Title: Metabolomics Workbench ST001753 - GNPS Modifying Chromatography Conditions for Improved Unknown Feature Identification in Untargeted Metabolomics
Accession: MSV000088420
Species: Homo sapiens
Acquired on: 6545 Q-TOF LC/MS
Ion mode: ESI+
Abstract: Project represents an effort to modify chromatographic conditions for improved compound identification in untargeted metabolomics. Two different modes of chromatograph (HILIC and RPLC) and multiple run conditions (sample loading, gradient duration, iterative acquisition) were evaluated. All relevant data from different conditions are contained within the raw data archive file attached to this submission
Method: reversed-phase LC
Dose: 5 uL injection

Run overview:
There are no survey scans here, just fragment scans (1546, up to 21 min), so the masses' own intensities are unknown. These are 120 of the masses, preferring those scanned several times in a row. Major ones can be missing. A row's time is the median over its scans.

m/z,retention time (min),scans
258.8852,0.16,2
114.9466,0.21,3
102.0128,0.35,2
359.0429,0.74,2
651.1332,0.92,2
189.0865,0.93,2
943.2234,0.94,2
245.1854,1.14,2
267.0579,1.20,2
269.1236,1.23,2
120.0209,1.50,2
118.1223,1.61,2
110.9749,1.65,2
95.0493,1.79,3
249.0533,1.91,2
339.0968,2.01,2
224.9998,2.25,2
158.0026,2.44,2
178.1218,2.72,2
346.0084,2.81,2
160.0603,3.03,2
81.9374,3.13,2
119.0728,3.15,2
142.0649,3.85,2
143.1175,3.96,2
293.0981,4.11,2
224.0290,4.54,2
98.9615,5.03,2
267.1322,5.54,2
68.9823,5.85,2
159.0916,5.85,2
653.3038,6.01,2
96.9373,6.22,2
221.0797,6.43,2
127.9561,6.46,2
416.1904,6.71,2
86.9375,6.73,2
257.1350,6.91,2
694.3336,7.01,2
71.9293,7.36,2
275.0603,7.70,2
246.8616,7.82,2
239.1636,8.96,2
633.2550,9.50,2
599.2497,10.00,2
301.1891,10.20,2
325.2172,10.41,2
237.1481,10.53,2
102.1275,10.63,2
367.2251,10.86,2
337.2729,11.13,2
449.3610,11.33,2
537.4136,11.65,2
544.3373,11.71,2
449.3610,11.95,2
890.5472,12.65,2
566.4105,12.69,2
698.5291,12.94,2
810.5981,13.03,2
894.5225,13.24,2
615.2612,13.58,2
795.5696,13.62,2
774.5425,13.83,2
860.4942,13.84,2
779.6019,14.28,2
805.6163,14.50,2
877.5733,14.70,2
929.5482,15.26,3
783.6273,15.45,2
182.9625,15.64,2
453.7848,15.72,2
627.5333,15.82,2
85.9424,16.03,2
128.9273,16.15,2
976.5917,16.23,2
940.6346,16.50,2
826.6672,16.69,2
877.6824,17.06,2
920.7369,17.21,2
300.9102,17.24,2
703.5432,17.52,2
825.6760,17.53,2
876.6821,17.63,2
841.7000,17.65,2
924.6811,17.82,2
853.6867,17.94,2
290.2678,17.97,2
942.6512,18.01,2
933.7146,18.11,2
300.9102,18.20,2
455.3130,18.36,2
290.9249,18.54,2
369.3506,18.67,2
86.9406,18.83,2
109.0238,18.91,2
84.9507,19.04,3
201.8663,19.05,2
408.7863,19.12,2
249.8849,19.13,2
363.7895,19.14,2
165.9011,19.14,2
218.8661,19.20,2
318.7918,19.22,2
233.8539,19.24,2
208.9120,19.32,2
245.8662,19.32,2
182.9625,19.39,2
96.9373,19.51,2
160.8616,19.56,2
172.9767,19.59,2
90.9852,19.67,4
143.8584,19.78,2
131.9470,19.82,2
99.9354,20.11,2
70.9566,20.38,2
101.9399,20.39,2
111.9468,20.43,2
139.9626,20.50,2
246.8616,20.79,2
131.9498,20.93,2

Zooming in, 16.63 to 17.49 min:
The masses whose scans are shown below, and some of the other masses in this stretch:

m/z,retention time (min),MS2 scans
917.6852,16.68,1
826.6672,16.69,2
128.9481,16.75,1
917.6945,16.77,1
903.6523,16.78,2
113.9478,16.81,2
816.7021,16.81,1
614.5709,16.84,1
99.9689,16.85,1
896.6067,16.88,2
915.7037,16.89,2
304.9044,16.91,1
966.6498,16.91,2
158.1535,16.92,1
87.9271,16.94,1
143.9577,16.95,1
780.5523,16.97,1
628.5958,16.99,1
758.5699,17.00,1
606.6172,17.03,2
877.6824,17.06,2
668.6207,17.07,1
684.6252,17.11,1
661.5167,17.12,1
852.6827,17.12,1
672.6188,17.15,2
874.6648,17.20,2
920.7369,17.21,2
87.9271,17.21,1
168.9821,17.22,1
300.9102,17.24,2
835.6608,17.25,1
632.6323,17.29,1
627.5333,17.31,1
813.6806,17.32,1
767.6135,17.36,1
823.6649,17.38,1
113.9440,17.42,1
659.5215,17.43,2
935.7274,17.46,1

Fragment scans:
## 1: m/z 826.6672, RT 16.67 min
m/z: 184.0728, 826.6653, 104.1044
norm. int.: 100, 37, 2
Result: ether phosphatidylcholine; PC O-40:3; C48H92NO7P; [M+H]+. Only the total of carbons and double bonds is known.
Peak formulas, by exact mass:
826.6653 C48H93NO7P+ precursor
184.0728 C5H15NO4P+

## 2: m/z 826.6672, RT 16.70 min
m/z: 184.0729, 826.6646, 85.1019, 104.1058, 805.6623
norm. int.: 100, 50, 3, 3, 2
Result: Lipid: PC O-40:3 (C48H92NO7P, [M+H]+).
Peak formulas, by exact mass:
826.6646 C48H93NO7P+ precursor
184.0729 C5H15NO4P+

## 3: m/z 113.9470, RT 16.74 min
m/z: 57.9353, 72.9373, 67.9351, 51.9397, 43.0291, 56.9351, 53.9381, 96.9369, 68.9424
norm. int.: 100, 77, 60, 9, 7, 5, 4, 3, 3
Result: Likely inorganic or metal-containing ion.

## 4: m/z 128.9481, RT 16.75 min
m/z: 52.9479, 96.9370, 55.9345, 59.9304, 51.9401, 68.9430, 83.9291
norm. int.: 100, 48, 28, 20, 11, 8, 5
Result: Likely inorganic or metal-containing ion.

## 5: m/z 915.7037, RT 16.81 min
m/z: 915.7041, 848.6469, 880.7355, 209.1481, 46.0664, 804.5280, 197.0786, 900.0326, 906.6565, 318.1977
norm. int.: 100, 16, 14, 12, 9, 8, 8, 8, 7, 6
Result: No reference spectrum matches. Formula: undetermined.

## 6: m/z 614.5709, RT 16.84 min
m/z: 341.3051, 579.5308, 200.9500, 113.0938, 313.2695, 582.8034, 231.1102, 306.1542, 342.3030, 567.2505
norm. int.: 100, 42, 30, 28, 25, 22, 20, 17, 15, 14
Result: The ion is C37H76NO5+.

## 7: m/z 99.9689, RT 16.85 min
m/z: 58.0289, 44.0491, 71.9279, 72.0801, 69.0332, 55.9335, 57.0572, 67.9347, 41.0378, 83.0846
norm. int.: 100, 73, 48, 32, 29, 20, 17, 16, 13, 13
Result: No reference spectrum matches. Formula: undetermined.

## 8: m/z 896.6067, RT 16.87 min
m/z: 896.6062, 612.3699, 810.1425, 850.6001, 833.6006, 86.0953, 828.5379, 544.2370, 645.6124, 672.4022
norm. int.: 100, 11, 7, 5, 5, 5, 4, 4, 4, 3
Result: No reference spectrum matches. Formula: undetermined. Mass differences fit CH2O2 to 850.6001, C5H8 to 828.5379. Low-mass fragments fit 86.0953 C5H12N+. Possible markers: 86.0953 (leucine or isoleucine immonium).

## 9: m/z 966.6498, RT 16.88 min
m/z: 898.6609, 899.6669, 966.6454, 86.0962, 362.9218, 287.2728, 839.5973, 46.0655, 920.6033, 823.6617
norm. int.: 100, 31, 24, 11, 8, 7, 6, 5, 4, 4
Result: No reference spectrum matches. Formula: undetermined. Low-mass fragments fit 86.0962 C5H12N+, 46.0655 C2H8N+.

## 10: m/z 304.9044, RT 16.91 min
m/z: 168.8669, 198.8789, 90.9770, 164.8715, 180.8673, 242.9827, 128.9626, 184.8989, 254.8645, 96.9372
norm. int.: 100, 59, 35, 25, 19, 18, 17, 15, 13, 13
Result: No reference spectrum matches. Formula: undetermined.

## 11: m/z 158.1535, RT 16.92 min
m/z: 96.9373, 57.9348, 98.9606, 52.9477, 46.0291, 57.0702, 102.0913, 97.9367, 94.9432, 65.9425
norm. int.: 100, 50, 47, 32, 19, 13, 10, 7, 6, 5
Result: Best ion formula, uncertain: C9H20NO+. The call may need more than this one scan. Some main peaks are unassigned, so the spectrum may be mixed.

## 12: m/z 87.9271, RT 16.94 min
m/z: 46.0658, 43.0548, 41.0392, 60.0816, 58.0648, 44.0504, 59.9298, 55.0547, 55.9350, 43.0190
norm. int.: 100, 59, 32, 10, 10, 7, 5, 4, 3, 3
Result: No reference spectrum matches. Formula: undetermined.

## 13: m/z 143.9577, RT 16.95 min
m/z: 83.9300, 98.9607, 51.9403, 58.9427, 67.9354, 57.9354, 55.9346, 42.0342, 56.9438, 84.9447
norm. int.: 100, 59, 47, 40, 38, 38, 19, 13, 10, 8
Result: Likely inorganic or metal-containing ion.

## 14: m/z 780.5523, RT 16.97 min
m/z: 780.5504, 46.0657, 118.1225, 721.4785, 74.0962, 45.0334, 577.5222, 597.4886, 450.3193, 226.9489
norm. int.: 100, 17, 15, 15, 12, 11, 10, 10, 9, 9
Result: Probably PC 34:2, C42H80NO8P, as [M+Na]+.
Peak formulas, by exact mass:
780.5504 C42H80NNaO8P+ precursor
721.4785 C39H71NaO8P+ loss of C3H9N
577.5222 C40H67NO+•
118.1225 C6H16NO+
74.0962 C4H12N+
46.0657 C2H8N+
45.0334 C2H5O+

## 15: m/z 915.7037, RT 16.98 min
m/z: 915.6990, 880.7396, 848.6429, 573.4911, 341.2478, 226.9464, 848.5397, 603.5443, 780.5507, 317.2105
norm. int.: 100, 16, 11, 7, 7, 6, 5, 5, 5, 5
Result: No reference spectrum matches. Formula: undetermined.

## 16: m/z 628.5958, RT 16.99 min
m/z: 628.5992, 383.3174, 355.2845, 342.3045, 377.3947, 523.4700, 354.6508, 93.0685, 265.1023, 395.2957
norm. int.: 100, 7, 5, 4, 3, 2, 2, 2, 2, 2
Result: The ion is C40H79NNaO2+. This ion alone may not settle the call.

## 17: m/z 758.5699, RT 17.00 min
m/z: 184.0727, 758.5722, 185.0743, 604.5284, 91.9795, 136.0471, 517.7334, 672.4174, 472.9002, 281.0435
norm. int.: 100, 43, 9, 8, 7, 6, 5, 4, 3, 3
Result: PC 34:2, C42H80NO8P, [M+H]+; phosphatidylcholine by its class-specific fragments.
Peak formulas, by exact mass:
758.5722 C42H81NO8P+ precursor
604.5284 C38H70NO4+
184.0727 C5H15NO4P+

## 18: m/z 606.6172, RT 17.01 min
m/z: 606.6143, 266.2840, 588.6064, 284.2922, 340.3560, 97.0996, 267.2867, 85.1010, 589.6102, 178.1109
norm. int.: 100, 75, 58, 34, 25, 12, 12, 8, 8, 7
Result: The ion is C40H80NO2+.
Peak formulas, by exact mass:
606.6143 C40H80NO2+ precursor
588.6064 C40H78NO+ loss of H2O
340.3560 C22H46NO+
284.2922 C18H38NO+
266.2840 C18H36N+
97.0996 C7H13+
85.1010 C6H13+

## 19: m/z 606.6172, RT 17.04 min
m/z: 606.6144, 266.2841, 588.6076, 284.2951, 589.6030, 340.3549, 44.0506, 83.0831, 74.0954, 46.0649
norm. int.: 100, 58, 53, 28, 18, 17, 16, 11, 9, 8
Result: The ion is C40H80NO2+. Likely class: Sphingolipids.
Peak formulas, by exact mass:
606.6144 C40H80NO2+ precursor
588.6076 C40H78NO+ loss of H2O
340.3549 C22H46NO+
284.2951 C18H38NO+
266.2841 C18H36N+
74.0954 C4H12N+
46.0649 C2H8N+

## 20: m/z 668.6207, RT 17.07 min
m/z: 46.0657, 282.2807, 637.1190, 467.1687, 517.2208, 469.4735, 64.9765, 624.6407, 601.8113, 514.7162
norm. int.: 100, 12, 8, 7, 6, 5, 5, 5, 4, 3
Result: Best ion formula, uncertain: C41H82NO5+.
Peak formulas, by exact mass:
46.0657 C2H8N+

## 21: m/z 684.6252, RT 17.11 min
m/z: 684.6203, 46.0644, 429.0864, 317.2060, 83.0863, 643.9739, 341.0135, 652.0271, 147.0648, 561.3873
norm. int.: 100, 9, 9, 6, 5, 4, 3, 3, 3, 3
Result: Best ion formula, uncertain: C43H83NNaO3+. This ion alone may not settle the call.

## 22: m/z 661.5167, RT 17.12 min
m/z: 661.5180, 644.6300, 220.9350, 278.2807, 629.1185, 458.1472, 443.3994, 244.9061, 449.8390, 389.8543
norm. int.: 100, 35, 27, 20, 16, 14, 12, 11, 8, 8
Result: Best ion formula, uncertain: C39H74KO5+. This ion alone may not settle the call.

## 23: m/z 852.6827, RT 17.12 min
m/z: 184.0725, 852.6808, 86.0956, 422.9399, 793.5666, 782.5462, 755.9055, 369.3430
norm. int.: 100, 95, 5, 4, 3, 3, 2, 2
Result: Level 3: PC O-42:4 | C50H94NO7P | [M+H]+. Sum composition; the individual chains are not resolved.
Peak formulas, by exact mass:
852.6808 C50H95NO7P+ precursor
184.0725 C5H15NO4P+
86.0956 C5H12N+

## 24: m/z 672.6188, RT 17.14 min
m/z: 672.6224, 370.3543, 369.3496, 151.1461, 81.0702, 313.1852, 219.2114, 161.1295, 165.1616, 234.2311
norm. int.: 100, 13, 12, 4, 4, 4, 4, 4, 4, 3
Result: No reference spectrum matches. Formula: undetermined. Low-mass fragments fit 81.0702 C6H9+.

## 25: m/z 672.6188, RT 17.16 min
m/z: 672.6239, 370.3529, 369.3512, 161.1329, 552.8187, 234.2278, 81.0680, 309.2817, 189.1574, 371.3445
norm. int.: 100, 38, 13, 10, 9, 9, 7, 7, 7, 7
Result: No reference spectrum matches. Formula: undetermined.

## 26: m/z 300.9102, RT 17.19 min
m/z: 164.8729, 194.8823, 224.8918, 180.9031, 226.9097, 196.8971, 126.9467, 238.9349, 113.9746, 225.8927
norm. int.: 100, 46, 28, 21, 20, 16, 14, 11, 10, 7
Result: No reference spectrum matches. Formula: undetermined. Mass differences fit C2H2O3 to 226.9097.

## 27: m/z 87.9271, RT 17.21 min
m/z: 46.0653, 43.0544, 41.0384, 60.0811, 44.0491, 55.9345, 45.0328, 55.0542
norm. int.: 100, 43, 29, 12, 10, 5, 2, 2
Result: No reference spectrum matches. Formula: undetermined.

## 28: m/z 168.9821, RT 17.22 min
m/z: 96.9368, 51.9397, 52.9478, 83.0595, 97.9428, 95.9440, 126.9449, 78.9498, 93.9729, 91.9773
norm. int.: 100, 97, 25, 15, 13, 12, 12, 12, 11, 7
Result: Likely inorganic or metal-containing ion.

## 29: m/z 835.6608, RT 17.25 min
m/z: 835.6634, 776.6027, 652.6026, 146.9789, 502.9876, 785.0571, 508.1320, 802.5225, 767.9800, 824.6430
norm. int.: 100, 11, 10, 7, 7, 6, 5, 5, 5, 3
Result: Best ion formula, uncertain: C47H93N2NaO6P+. This scan alone may not settle the call.

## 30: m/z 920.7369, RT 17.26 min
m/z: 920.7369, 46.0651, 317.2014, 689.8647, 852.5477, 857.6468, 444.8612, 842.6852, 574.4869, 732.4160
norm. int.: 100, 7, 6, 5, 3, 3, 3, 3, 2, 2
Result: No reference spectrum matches. Formula: undetermined. Mass differences fit C6H6 to 842.6852. Low-mass fragments fit 46.0651 C2H8N+.

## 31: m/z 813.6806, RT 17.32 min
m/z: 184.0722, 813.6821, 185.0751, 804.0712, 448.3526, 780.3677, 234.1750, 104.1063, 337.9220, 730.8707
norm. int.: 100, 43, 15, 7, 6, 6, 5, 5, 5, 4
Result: Lipid: SM 42:2;O2 (C47H93N2O6P, [M+H]+).
Peak formulas, by exact mass:
813.6821 C47H94N2O6P+ precursor
448.3526 C24H51NO4P+
184.0722 C5H15NO4P+
104.1063 C5H14NO+

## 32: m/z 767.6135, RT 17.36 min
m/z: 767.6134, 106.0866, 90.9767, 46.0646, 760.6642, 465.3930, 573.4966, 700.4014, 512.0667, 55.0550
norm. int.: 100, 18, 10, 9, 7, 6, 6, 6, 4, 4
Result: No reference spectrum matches. Formula: undetermined. Low-mass fragments fit 106.0866 C4H12NO2+, 55.0550 C4H7+, 46.0646 C2H8N+.

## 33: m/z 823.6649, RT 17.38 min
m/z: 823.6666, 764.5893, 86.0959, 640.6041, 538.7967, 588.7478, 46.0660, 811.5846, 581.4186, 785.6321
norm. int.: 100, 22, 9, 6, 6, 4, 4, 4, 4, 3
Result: A weak lead: SM 41:1;O2, C46H93N2O6P, [M+Na]+.
Peak formulas, by exact mass:
823.6666 C46H93N2NaO6P+ precursor
764.5893 C43H84NNaO6P+ loss of C3H9N
86.0959 C5H12N+
46.0660 C2H8N+

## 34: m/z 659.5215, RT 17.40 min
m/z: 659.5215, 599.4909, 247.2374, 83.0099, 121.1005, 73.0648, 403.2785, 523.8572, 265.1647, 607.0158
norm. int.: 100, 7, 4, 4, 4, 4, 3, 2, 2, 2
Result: Best ion formula, uncertain: C39H72NaO6+.
Peak formulas, by exact mass:
659.5215 C39H72NaO6+ precursor
403.2785 C23H40NaO4+
265.1647 C12H25O6+
121.1005 C9H13+
83.0099 C2H4NaO2+
73.0648 C4H9O+

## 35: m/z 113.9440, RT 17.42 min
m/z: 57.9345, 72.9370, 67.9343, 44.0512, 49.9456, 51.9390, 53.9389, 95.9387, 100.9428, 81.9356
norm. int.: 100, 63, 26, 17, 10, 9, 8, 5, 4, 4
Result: Likely inorganic or metal-containing ion.

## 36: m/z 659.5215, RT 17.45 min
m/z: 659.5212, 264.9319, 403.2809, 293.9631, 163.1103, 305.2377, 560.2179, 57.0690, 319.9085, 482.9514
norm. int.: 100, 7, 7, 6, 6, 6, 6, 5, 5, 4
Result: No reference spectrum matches. Formula: undetermined. Low-mass fragments fit 57.0690 C4H9+.

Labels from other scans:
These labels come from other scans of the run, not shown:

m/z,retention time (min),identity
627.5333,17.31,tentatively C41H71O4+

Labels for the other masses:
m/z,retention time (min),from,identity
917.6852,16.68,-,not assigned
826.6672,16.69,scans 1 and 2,"PC O-40:3, C48H92NO7P [M+H]+"
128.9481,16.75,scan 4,probably an inorganic or metal-containing ion
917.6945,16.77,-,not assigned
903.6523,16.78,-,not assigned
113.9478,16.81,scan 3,probably an inorganic or metal-containing ion
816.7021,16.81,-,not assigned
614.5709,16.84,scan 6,probably C37H76NO5+
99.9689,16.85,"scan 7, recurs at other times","not assigned (perhaps background, or a peak's tail)"
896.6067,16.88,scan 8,not assigned
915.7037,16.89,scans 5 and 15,not assigned
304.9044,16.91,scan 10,not assigned
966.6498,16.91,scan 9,not assigned
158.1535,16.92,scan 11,tentatively C9H20NO+ (the spectrum may be mixed)
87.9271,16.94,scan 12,not assigned
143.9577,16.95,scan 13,probably an inorganic or metal-containing ion
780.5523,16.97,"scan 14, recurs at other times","likely PC 34:2, C42H80NO8P [M+Na]+ (perhaps background, or a peak's tail)"
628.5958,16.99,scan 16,probably C40H79NNaO2+
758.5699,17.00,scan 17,"PC 34:2, C42H80NO8P [M+H]+"
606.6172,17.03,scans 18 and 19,C40H80NO2+
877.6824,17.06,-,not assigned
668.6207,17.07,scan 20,tentatively C41H82NO5+
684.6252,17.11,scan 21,tentatively C43H83NNaO3+
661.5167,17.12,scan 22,tentatively C39H74KO5+
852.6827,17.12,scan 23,"PC O-42:4, C50H94NO7P [M+H]+"
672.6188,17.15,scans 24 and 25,not assigned
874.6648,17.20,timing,probably [M+Na]+ of the molecule that gives 852.6827 (PC O-42:4)
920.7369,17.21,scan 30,not assigned
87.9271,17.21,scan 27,not assigned
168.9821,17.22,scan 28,probably an inorganic or metal-containing ion
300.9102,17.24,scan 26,not assigned
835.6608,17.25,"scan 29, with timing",probably [M+Na]+ of the molecule that gives 813.6806 (SM 42:2;O2)
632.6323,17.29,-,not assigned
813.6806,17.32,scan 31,"SM 42:2;O2, C47H93N2O6P [M+H]+"
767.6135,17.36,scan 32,not assigned
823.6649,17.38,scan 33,"tentatively SM 41:1;O2, C46H93N2O6P [M+Na]+"
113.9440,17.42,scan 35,probably an inorganic or metal-containing ion
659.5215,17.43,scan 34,tentatively C39H72NaO6+
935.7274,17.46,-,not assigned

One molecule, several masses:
- At 17.12 min, 2 masses probably come from one molecule, PC O-42:4 (C50H94NO7P): 852.6827 [M+H]+ and 874.6648 [M+Na]+.
- At 17.32 min, 2 masses probably come from one molecule, SM 42:2;O2 (C47H93N2O6P): 813.6806 [M+H]+ and 835.6608 [M+Na]+.